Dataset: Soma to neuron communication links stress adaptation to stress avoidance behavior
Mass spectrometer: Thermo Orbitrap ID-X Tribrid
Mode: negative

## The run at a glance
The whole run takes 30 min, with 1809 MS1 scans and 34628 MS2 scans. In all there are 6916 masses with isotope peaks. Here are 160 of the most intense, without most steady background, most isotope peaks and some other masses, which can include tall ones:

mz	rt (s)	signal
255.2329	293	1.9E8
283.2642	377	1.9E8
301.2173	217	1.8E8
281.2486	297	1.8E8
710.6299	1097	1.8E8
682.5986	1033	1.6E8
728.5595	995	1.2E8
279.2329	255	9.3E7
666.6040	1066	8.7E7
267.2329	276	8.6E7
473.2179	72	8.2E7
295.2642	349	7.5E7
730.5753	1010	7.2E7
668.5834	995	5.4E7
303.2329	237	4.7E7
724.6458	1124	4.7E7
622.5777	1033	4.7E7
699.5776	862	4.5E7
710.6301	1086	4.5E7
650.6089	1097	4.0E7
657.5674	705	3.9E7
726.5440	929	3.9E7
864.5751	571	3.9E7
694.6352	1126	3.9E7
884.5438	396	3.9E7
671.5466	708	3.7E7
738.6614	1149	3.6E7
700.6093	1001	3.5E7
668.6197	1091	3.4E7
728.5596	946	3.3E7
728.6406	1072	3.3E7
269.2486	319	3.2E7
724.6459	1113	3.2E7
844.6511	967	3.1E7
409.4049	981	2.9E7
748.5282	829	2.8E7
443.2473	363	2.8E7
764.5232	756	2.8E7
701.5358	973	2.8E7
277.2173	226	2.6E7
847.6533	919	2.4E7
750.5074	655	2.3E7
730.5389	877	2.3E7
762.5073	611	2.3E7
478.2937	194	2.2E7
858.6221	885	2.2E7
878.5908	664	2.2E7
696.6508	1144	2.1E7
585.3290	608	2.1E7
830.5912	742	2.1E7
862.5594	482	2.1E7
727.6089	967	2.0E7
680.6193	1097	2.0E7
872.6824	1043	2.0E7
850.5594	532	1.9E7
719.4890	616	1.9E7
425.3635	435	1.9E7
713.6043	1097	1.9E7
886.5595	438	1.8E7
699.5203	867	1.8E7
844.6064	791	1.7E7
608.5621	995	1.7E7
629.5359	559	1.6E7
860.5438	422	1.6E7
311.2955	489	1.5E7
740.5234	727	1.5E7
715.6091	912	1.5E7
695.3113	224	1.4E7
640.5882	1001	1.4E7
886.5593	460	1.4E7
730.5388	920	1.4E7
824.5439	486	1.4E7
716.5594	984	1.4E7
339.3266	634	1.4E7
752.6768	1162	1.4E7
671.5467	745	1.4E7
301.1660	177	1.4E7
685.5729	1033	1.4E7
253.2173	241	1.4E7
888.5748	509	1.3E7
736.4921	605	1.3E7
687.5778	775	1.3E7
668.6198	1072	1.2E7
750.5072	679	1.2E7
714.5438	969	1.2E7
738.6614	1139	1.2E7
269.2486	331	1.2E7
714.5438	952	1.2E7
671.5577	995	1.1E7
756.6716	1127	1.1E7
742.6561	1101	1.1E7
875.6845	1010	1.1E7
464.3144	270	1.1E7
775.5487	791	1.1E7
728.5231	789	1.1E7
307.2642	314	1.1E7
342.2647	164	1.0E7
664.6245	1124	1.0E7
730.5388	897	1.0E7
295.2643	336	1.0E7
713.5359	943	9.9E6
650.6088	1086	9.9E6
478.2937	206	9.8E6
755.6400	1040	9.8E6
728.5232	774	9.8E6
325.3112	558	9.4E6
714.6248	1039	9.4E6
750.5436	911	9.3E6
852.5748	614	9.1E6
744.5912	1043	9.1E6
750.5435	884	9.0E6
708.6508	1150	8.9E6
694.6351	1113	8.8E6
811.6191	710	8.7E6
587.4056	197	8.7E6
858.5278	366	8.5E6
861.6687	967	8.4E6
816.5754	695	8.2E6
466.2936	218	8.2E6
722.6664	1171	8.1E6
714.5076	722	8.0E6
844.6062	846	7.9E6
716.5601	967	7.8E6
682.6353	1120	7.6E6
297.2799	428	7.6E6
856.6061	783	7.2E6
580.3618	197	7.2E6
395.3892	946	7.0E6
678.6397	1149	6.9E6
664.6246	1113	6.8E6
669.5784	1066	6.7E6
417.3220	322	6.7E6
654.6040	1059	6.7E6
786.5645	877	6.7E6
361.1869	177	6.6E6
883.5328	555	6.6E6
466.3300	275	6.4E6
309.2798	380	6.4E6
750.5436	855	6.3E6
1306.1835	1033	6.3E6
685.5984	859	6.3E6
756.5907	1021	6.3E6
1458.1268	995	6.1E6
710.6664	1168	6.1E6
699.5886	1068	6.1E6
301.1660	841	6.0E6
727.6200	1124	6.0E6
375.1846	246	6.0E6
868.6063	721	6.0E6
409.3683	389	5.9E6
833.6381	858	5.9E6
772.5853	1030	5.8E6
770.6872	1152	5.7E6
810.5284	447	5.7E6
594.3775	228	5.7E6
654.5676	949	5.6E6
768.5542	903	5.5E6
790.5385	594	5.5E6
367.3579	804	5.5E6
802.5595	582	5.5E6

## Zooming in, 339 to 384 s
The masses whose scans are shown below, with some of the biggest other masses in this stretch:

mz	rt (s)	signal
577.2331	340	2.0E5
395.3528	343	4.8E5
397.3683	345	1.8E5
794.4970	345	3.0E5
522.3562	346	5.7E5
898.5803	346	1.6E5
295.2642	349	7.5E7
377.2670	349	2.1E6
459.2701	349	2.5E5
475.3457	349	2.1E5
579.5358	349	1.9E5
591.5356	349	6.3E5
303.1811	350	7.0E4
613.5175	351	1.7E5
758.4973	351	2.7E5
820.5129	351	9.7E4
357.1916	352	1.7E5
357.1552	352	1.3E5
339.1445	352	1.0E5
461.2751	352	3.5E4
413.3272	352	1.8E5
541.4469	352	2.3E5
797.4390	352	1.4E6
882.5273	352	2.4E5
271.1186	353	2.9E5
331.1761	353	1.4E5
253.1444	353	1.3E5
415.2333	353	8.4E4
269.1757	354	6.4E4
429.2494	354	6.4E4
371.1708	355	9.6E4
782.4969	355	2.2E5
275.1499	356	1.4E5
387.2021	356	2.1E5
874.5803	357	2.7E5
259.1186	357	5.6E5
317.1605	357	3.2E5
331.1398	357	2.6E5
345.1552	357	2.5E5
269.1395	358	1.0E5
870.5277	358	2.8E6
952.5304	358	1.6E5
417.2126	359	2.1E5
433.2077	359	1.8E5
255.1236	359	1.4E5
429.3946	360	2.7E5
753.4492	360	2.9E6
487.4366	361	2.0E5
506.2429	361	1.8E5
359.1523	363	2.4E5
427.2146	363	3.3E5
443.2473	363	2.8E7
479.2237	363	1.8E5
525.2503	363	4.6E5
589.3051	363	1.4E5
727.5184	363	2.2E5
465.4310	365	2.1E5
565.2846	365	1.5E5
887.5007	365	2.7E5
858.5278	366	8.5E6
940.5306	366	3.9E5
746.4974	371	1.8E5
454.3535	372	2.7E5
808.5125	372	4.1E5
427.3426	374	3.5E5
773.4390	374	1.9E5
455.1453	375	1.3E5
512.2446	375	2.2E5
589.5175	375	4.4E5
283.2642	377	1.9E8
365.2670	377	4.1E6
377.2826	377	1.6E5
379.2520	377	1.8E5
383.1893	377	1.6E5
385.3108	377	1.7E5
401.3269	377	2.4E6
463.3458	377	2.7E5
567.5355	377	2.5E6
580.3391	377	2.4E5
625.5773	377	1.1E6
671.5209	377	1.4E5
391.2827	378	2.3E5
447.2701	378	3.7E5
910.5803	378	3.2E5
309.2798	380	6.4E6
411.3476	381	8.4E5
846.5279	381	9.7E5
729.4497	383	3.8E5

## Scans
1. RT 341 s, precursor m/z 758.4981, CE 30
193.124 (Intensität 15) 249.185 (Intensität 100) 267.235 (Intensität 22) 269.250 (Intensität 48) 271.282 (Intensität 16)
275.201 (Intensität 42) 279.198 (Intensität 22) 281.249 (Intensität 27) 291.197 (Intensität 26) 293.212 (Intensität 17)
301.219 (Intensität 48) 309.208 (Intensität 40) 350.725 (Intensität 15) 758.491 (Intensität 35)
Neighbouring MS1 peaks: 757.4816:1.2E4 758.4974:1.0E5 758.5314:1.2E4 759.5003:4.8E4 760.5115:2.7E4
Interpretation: Ion formula probably C40H73NO10P-. (p = 0.77).
Peak assignments: m/z 193.124 C12H17O2-; m/z 249.185 C16H25O2-; m/z 275.201 C18H27O2-; m/z 281.249 C18H33O2-; m/z 291.197 C18H27O3-; m/z 293.212 C18H29O3-; m/z 309.208 C18H29O4-; m/z 758.491 precursor

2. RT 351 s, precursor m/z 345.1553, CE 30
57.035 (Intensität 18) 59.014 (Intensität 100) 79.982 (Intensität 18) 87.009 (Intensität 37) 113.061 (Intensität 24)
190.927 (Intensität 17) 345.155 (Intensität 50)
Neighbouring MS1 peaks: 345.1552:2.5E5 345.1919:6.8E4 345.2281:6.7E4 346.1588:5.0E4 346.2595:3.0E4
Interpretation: The ion is C16H25O8-. (p = 0.97).
Peak assignments: m/z 57.035 C3H5O-; m/z 59.014 C2H3O2-; m/z 87.009 C3H3O3-; m/z 113.061 C6H9O2-; m/z 345.155 precursor

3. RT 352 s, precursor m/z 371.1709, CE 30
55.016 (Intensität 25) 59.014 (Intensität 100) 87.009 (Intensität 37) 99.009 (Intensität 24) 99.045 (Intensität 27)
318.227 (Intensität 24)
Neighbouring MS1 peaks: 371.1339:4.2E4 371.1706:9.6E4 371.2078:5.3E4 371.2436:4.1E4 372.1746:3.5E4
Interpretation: The ion is C18H27O8-. (p = 0.91).
Peak assignments: m/z 59.014 C2H3O2-; m/z 87.009 C3H3O3-; m/z 99.009 C4H3O3-; m/z 99.045 C5H7O2-

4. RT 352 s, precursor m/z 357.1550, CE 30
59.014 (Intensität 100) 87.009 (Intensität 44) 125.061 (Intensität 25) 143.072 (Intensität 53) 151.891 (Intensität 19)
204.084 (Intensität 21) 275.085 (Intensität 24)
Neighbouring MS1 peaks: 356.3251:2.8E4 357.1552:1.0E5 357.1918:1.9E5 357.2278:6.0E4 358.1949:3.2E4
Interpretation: The ion is C17H25O8-. (p = 0.96).
Peak assignments: m/z 59.014 C2H3O2-; m/z 87.009 C3H3O3-; m/z 125.061 C7H9O2-; m/z 143.072 C7H11O3-

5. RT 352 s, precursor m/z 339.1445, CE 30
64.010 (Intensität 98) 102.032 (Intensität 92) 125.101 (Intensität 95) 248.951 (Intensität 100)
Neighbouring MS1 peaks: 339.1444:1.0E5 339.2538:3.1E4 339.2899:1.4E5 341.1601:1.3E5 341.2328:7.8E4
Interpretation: The ion is C17H23O7-. Another ion of the same compound would help confirm this. The spectrum may be mixed.

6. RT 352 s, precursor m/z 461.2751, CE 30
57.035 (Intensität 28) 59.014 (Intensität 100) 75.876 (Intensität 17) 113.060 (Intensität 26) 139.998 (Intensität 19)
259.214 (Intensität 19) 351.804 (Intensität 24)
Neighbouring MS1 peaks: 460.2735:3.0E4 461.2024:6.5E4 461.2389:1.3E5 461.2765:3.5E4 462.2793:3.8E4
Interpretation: No annotation. The spectrum may be mixed.

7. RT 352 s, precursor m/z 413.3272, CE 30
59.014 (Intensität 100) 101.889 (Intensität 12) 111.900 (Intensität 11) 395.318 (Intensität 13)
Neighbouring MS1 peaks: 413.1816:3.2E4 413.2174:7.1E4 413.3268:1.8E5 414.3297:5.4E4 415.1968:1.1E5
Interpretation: The ion is C24H45O5-. (p = 0.95).
Peak assignments: m/z 59.014 C2H3O2-; m/z 395.318 C24H43O4- loss of H2O

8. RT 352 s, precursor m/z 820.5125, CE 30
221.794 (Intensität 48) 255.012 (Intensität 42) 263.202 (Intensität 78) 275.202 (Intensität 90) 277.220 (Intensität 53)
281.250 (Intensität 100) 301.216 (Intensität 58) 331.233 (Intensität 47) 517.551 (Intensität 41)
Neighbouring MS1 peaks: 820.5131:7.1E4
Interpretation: Probably PC 36:7, C44H74NO8P, as [M+HCOO]-.

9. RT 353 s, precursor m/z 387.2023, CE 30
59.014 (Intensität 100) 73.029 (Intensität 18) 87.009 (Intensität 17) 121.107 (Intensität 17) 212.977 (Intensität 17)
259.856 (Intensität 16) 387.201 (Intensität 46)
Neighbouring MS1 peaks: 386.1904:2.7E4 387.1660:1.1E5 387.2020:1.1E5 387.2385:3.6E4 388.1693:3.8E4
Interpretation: The ion is C19H31O8-. (p = 0.99).
Peak assignments: m/z 59.014 C2H3O2-; m/z 73.029 C3H5O2-; m/z 87.009 C3H3O3-; m/z 387.201 precursor

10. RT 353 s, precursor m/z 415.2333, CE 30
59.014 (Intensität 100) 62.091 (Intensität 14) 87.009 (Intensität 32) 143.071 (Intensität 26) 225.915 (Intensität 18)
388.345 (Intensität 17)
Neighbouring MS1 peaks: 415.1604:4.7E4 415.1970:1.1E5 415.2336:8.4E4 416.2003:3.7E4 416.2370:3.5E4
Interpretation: The ion is C21H35O8-. (p = 0.98).
Peak assignments: m/z 59.014 C2H3O2-; m/z 87.009 C3H3O3-; m/z 143.071 C7H11O3-

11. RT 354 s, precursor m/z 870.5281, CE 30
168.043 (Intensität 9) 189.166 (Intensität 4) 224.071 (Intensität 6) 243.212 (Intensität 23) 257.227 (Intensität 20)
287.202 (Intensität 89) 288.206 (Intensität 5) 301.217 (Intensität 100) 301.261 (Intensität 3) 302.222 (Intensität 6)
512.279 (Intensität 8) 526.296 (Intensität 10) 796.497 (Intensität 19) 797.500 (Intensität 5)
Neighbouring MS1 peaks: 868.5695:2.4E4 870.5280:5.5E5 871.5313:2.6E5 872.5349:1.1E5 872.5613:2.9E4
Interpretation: phosphatidylcholine; PC 19:5_20:5; C47H74NO8P; [M+CH3COO]-. Chain lengths come from the fragments; sn-positions and double-bond positions are open.
Peak assignments: m/z 168.043 C4H11NO4P-; m/z 189.166 C14H21-; m/z 243.212 C18H27-; m/z 257.227 C19H29-; m/z 287.202 C19H27O2-; m/z 301.217 C20H29O2-; m/z 512.279 C26H43NO7P-

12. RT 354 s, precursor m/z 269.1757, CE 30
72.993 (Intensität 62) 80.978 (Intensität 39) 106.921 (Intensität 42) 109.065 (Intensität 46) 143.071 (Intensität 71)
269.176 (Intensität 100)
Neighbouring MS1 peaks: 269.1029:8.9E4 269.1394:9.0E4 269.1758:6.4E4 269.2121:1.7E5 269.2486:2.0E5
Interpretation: The ion is C15H25O4-. (p = 0.97).
Peak assignments: m/z 72.993 C2HO3-; m/z 109.065 C7H9O-; m/z 143.071 C7H11O3-; m/z 269.176 precursor

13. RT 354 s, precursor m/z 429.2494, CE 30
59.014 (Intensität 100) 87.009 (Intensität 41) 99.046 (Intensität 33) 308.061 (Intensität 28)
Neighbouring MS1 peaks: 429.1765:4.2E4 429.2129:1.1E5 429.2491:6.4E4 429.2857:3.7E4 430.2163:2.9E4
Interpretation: The ion is C22H37O8-. (p = 0.93).
Peak assignments: m/z 59.014 C2H3O2-; m/z 87.009 C3H3O3-; m/z 99.046 C5H7O2-

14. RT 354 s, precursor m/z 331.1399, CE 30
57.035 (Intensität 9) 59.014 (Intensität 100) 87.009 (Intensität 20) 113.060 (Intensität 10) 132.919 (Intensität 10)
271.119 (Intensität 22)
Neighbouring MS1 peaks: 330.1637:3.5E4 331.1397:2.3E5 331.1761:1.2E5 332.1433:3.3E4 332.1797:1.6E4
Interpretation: The ion is C15H23O8-. (p = 0.99).
Peak assignments: m/z 57.035 C3H5O-; m/z 59.014 C2H3O2-; m/z 87.009 C3H3O3-; m/z 113.060 C6H9O2-; m/z 271.119 C13H19O6- loss of C2H4O2

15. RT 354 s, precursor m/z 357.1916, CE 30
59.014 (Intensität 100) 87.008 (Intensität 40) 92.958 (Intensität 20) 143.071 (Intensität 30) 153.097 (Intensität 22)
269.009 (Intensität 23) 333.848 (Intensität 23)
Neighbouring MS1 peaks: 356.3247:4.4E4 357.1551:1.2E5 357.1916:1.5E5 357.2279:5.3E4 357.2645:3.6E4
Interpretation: The ion is C18H29O7-. (p = 0.99).
Peak assignments: m/z 59.014 C2H3O2-; m/z 87.008 C3H3O3-; m/z 143.071 C7H11O3-

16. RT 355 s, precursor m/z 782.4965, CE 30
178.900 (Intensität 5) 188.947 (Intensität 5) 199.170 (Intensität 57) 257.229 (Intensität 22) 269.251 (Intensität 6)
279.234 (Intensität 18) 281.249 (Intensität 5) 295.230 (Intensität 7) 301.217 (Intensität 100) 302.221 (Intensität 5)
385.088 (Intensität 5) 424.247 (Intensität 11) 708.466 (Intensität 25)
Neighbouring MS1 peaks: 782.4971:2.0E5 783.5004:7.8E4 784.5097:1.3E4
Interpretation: C42H73NO10P-; most likely C40H70NO8P as [M+CH3COO]-. No structure assigned. (p = 0.95). Class: Glycerophospholipids.
Peak assignments: m/z 199.170 C12H23O2-; m/z 281.249 C18H33O2-; m/z 301.217 C20H29O2-; m/z 424.247 C19H39NO7P-

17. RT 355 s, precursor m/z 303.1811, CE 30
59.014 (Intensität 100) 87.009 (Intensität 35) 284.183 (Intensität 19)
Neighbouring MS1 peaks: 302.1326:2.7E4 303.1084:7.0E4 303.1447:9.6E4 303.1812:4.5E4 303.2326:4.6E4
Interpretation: The ion is C15H27O6-. (p = 0.99).
Peak assignments: m/z 59.014 C2H3O2-; m/z 87.009 C3H3O3-

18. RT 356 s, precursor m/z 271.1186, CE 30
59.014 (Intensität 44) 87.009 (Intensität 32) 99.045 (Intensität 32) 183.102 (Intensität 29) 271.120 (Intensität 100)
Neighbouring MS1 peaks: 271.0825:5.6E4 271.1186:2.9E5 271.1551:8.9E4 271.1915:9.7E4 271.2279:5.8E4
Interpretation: The ion is C13H19O6-. (p = 0.98).
Peak assignments: m/z 59.014 C2H3O2-; m/z 87.009 C3H3O3-; m/z 99.045 C5H7O2-; m/z 183.102 C10H15O3- loss of C3H4O3; m/z 271.120 precursor

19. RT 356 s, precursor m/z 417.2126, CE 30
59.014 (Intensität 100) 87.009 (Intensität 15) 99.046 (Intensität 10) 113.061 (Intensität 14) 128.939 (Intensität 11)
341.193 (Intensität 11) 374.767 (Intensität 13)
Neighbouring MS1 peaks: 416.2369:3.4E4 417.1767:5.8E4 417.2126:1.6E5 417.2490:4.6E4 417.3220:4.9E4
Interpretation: The ion is C20H33O9-. (p = 0.97).
Peak assignments: m/z 59.014 C2H3O2-; m/z 87.009 C3H3O3-; m/z 99.046 C5H7O2-; m/z 113.061 C6H9O2-

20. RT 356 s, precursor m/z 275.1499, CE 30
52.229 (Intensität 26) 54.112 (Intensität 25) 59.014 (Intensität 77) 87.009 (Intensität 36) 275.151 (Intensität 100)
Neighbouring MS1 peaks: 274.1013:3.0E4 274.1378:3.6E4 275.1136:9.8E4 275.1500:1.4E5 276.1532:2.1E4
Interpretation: Ion formula probably C13H23O6-. (p = 0.79).
Peak assignments: m/z 59.014 C2H3O2-; m/z 87.009 C3H3O3-; m/z 275.151 precursor

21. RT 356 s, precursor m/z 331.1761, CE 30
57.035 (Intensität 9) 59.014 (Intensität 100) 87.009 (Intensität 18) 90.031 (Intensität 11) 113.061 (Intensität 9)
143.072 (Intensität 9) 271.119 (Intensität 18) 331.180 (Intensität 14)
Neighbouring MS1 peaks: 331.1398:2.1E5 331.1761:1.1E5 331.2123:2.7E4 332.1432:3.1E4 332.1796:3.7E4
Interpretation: The ion is C16H27O7-. (p = 0.98).
Peak assignments: m/z 57.035 C3H5O-; m/z 59.014 C2H3O2-; m/z 87.009 C3H3O3-; m/z 113.061 C6H9O2-; m/z 143.072 C7H11O3-; m/z 271.119 C13H19O6- loss of C3H8O; m/z 331.180 precursor

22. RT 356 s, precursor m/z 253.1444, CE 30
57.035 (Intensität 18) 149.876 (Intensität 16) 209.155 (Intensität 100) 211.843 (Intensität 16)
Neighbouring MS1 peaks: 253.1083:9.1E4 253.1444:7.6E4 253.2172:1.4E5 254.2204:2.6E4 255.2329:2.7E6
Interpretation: C14H21O4-; most likely C14H22O4 as [M-H]-. No structure assigned. (p = 0.91).
Peak assignments: m/z 57.035 C3H5O-; m/z 209.155 C13H21O2- loss of CO2
Ranked candidates for C14H22O4 [M-H]-: C=C1C(=O)OC(CCCCCCCC)C1C(=O)O: 32%; 4-methyl-2-octyl-5-oxo-2H-furan-3-carboxylic acid, CCCCCCCCC1OC(=O)C(C)=C1C(=O)O: 4%; none of these: 64%

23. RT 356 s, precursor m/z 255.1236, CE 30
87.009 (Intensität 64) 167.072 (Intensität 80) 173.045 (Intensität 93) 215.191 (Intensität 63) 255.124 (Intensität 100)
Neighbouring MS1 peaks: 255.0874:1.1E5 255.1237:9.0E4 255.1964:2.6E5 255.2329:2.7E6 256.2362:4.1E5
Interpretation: The ion is C13H19O5-. (p = 0.91).
Peak assignments: m/z 87.009 C3H3O3-; m/z 167.072 C9H11O3- loss of C4H8O2; m/z 173.045 C7H9O5- loss of C6H10; m/z 255.124 precursor

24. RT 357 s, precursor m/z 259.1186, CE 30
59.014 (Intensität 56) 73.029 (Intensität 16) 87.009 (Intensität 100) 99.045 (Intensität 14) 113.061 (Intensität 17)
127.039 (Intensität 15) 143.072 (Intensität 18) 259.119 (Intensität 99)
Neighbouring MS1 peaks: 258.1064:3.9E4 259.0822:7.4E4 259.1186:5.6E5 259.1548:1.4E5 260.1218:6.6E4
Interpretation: The ion is C12H19O6-. (p = 1.00).
Peak assignments: m/z 59.014 C2H3O2-; m/z 73.029 C3H5O2-; m/z 87.009 C3H3O3-; m/z 99.045 C5H7O2-; m/z 113.061 C6H9O2-; m/z 127.039 C6H7O3-; m/z 143.072 C7H11O3-; m/z 259.119 precursor

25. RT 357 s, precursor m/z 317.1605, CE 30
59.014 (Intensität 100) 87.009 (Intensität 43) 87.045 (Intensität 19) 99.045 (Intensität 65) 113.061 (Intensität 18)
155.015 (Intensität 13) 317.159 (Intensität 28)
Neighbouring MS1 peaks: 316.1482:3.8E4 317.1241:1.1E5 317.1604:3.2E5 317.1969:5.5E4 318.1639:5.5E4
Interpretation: The ion is C15H25O7-. (p = 0.92).
Peak assignments: m/z 59.014 C2H3O2-; m/z 87.009 C3H3O3-; m/z 87.045 C4H7O2-; m/z 99.045 C5H7O2-; m/z 113.061 C6H9O2-; m/z 317.159 precursor

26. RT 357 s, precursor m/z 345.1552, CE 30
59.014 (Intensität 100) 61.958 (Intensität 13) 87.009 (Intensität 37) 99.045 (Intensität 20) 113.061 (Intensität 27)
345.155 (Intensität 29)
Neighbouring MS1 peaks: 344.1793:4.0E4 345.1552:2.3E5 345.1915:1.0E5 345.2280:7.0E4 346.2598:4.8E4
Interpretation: The ion is C16H25O8-. (p = 0.96).
Peak assignments: m/z 59.014 C2H3O2-; m/z 87.009 C3H3O3-; m/z 99.045 C5H7O2-; m/z 113.061 C6H9O2-; m/z 345.155 precursor

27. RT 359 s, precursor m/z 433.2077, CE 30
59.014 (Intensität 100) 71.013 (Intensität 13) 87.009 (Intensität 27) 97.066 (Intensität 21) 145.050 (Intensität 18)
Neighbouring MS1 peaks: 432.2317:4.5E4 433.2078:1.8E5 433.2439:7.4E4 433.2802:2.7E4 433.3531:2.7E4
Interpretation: The ion is C20H33O10-. (p = 0.94).
Peak assignments: m/z 59.014 C2H3O2-; m/z 71.013 C3H3O2-; m/z 87.009 C3H3O3-; m/z 97.066 C6H9O-

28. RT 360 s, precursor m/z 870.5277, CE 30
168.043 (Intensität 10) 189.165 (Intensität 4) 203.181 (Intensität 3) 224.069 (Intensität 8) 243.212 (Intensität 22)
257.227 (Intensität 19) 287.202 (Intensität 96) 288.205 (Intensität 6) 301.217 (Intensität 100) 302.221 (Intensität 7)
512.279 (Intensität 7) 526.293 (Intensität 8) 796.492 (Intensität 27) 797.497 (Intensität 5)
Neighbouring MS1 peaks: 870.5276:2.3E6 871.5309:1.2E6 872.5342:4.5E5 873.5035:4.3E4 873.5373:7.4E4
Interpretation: Level 3: PC 19:5_20:5 | C47H74NO8P | [M+CH3COO]-. Chain lengths come from the fragments; sn-positions and double-bond positions are open.
Peak assignments: m/z 168.043 C4H11NO4P-; m/z 189.165 C14H21-; m/z 224.069 C7H15NO5P-; m/z 243.212 C18H27-; m/z 257.227 C19H29-; m/z 287.202 C19H27O2-; m/z 301.217 C20H29O2-; m/z 512.279 C26H43NO7P-; m/z 526.293 C27H45NO7P-; m/z 796.492 C46H71NO8P- loss of C3H6O2

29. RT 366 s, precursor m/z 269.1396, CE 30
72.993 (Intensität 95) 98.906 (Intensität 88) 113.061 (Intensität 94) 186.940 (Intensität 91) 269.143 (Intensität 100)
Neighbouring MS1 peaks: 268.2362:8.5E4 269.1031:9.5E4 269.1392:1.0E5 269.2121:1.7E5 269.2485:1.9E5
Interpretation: The ion is C14H21O5-. A better scan would help confirm this. (p = 0.96) The spectrum may be mixed.
Peak assignments: m/z 72.993 C2HO3-; m/z 113.061 C6H9O2-

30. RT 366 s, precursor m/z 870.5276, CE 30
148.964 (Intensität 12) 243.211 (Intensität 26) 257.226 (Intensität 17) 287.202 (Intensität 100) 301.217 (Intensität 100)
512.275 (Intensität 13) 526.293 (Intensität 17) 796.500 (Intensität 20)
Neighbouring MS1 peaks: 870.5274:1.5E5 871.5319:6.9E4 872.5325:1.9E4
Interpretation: Ion formula probably C49H77NO10P-.
Peak assignments: m/z 148.964 C3H2O5P-; m/z 287.202 C19H27O2-; m/z 301.217 C20H29O2-; m/z 526.293 C27H45NO7P-

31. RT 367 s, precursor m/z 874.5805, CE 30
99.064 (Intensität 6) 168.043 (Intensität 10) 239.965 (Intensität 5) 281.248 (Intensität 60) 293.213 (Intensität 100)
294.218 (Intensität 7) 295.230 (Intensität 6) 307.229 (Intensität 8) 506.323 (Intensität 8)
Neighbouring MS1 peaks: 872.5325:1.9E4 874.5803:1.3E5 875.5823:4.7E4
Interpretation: Probably PC 36:3;O2, C44H82NO10P, as [M+CH3COO]-. (p = 0.76).
Peak assignments: m/z 168.043 C4H11NO4P-; m/z 281.248 C18H33O2-; m/z 293.213 C18H29O3-; m/z 307.229 C19H31O3-

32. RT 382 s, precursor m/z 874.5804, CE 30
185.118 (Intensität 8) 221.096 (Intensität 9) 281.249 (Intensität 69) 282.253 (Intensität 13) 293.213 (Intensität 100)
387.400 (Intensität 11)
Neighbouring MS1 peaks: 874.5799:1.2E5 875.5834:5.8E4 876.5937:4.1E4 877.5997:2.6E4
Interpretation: Probably PC 36:3;O2, C44H82NO10P, as [M+CH3COO]-. A better scan would help confirm this. (p = 0.71).
Peak assignments: m/z 185.118 C10H17O3-; m/z 281.249 C18H33O2-; m/z 293.213 C18H29O3-; m/z 387.400 C28H51-

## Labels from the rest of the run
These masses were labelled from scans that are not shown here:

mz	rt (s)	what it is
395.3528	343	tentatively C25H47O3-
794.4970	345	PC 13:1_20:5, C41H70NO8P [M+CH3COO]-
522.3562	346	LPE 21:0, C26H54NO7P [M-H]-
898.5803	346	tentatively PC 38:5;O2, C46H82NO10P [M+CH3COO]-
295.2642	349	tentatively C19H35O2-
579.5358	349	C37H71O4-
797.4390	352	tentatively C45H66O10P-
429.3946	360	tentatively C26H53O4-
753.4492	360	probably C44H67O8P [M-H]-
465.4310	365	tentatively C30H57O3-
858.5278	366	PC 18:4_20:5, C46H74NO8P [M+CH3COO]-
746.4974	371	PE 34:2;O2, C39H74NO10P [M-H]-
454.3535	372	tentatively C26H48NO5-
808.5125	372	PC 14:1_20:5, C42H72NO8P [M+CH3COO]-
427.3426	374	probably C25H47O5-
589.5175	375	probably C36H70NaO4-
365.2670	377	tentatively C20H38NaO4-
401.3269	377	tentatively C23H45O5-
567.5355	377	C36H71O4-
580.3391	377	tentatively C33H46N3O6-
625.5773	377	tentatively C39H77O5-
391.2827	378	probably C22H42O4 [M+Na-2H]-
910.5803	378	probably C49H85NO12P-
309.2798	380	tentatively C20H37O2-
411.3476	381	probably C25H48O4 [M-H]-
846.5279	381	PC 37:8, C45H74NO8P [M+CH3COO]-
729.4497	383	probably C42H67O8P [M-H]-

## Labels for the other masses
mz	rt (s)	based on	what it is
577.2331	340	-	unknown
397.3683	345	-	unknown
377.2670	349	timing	probably [M-H+CH3COONa]- of the molecule that gives 295.2642 (tentatively C19H36O2)
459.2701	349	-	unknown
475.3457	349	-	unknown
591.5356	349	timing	probably [2M-H]- of the molecule that gives 295.2642 (tentatively C19H36O2)
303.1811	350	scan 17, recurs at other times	C15H27O6- (perhaps background, or a peak's tail)
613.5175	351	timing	probably [2M+Na-2H]- of the molecule that gives 295.2642 (tentatively C19H36O2)
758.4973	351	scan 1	tentatively C40H73NO10P-
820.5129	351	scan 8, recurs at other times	likely PC 36:7, C44H74NO8P [M+HCOO]- (perhaps background, or a peak's tail)
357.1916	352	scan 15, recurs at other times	C18H29O7- (perhaps background, or a peak's tail)
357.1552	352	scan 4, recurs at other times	C17H25O8- (perhaps background, or a peak's tail)
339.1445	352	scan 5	probably C17H23O7- (the spectrum may be mixed)
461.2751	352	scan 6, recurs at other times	unknown (perhaps background, or a peak's tail)
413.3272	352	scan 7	C24H45O5-
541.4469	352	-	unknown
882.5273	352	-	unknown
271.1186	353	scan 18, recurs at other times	C13H19O6- (perhaps background, or a peak's tail)
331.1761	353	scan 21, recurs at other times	C16H27O7- (perhaps background, or a peak's tail)
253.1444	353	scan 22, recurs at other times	probably C14H22O4 [M-H]- (perhaps background, or a peak's tail)
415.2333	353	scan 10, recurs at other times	C21H35O8- (perhaps background, or a peak's tail)
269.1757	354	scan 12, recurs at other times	C15H25O4- (perhaps background, or a peak's tail)
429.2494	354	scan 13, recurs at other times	C22H37O8- (perhaps background, or a peak's tail)
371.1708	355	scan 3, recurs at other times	C18H27O8- (perhaps background, or a peak's tail)
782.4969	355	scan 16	probably C40H70NO8P [M+CH3COO]-
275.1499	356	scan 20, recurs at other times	tentatively C13H23O6- (perhaps background, or a peak's tail)
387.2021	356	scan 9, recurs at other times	C19H31O8- (perhaps background, or a peak's tail)
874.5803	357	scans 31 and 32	likely PC 36:3;O2, C44H82NO10P [M+CH3COO]-
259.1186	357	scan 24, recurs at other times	C12H19O6- (perhaps background, or a peak's tail)
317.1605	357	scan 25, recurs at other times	C15H25O7- (perhaps background, or a peak's tail)
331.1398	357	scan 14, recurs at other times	C15H23O8- (perhaps background, or a peak's tail)
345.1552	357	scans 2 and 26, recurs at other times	C16H25O8- (perhaps background, or a peak's tail)
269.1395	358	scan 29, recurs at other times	probably C14H21O5- (the spectrum may be mixed) (perhaps background, or a peak's tail)
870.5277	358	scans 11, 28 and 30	PC 19:5_20:5, C47H74NO8P [M+CH3COO]-
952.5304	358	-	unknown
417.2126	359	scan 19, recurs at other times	C20H33O9- (perhaps background, or a peak's tail)
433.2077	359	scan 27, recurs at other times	C20H33O10- (perhaps background, or a peak's tail)
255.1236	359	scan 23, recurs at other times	C13H19O5- (perhaps background, or a peak's tail)
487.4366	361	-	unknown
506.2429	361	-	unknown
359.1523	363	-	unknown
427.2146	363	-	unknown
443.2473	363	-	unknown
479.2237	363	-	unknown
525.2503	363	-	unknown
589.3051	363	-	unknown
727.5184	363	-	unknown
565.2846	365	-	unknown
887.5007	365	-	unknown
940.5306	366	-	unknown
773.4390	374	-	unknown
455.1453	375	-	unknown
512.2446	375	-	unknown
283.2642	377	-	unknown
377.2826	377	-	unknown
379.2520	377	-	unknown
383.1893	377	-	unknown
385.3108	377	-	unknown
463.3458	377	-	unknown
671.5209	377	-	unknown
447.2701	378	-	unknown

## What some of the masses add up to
- At 349 s, 4 masses probably come from one molecule, C19H36O2: 295.2642 [M-H]-, 377.2670 [M-H+CH3COONa]-, 591.5356 [2M-H]- and 613.5175 [2M+Na-2H]-.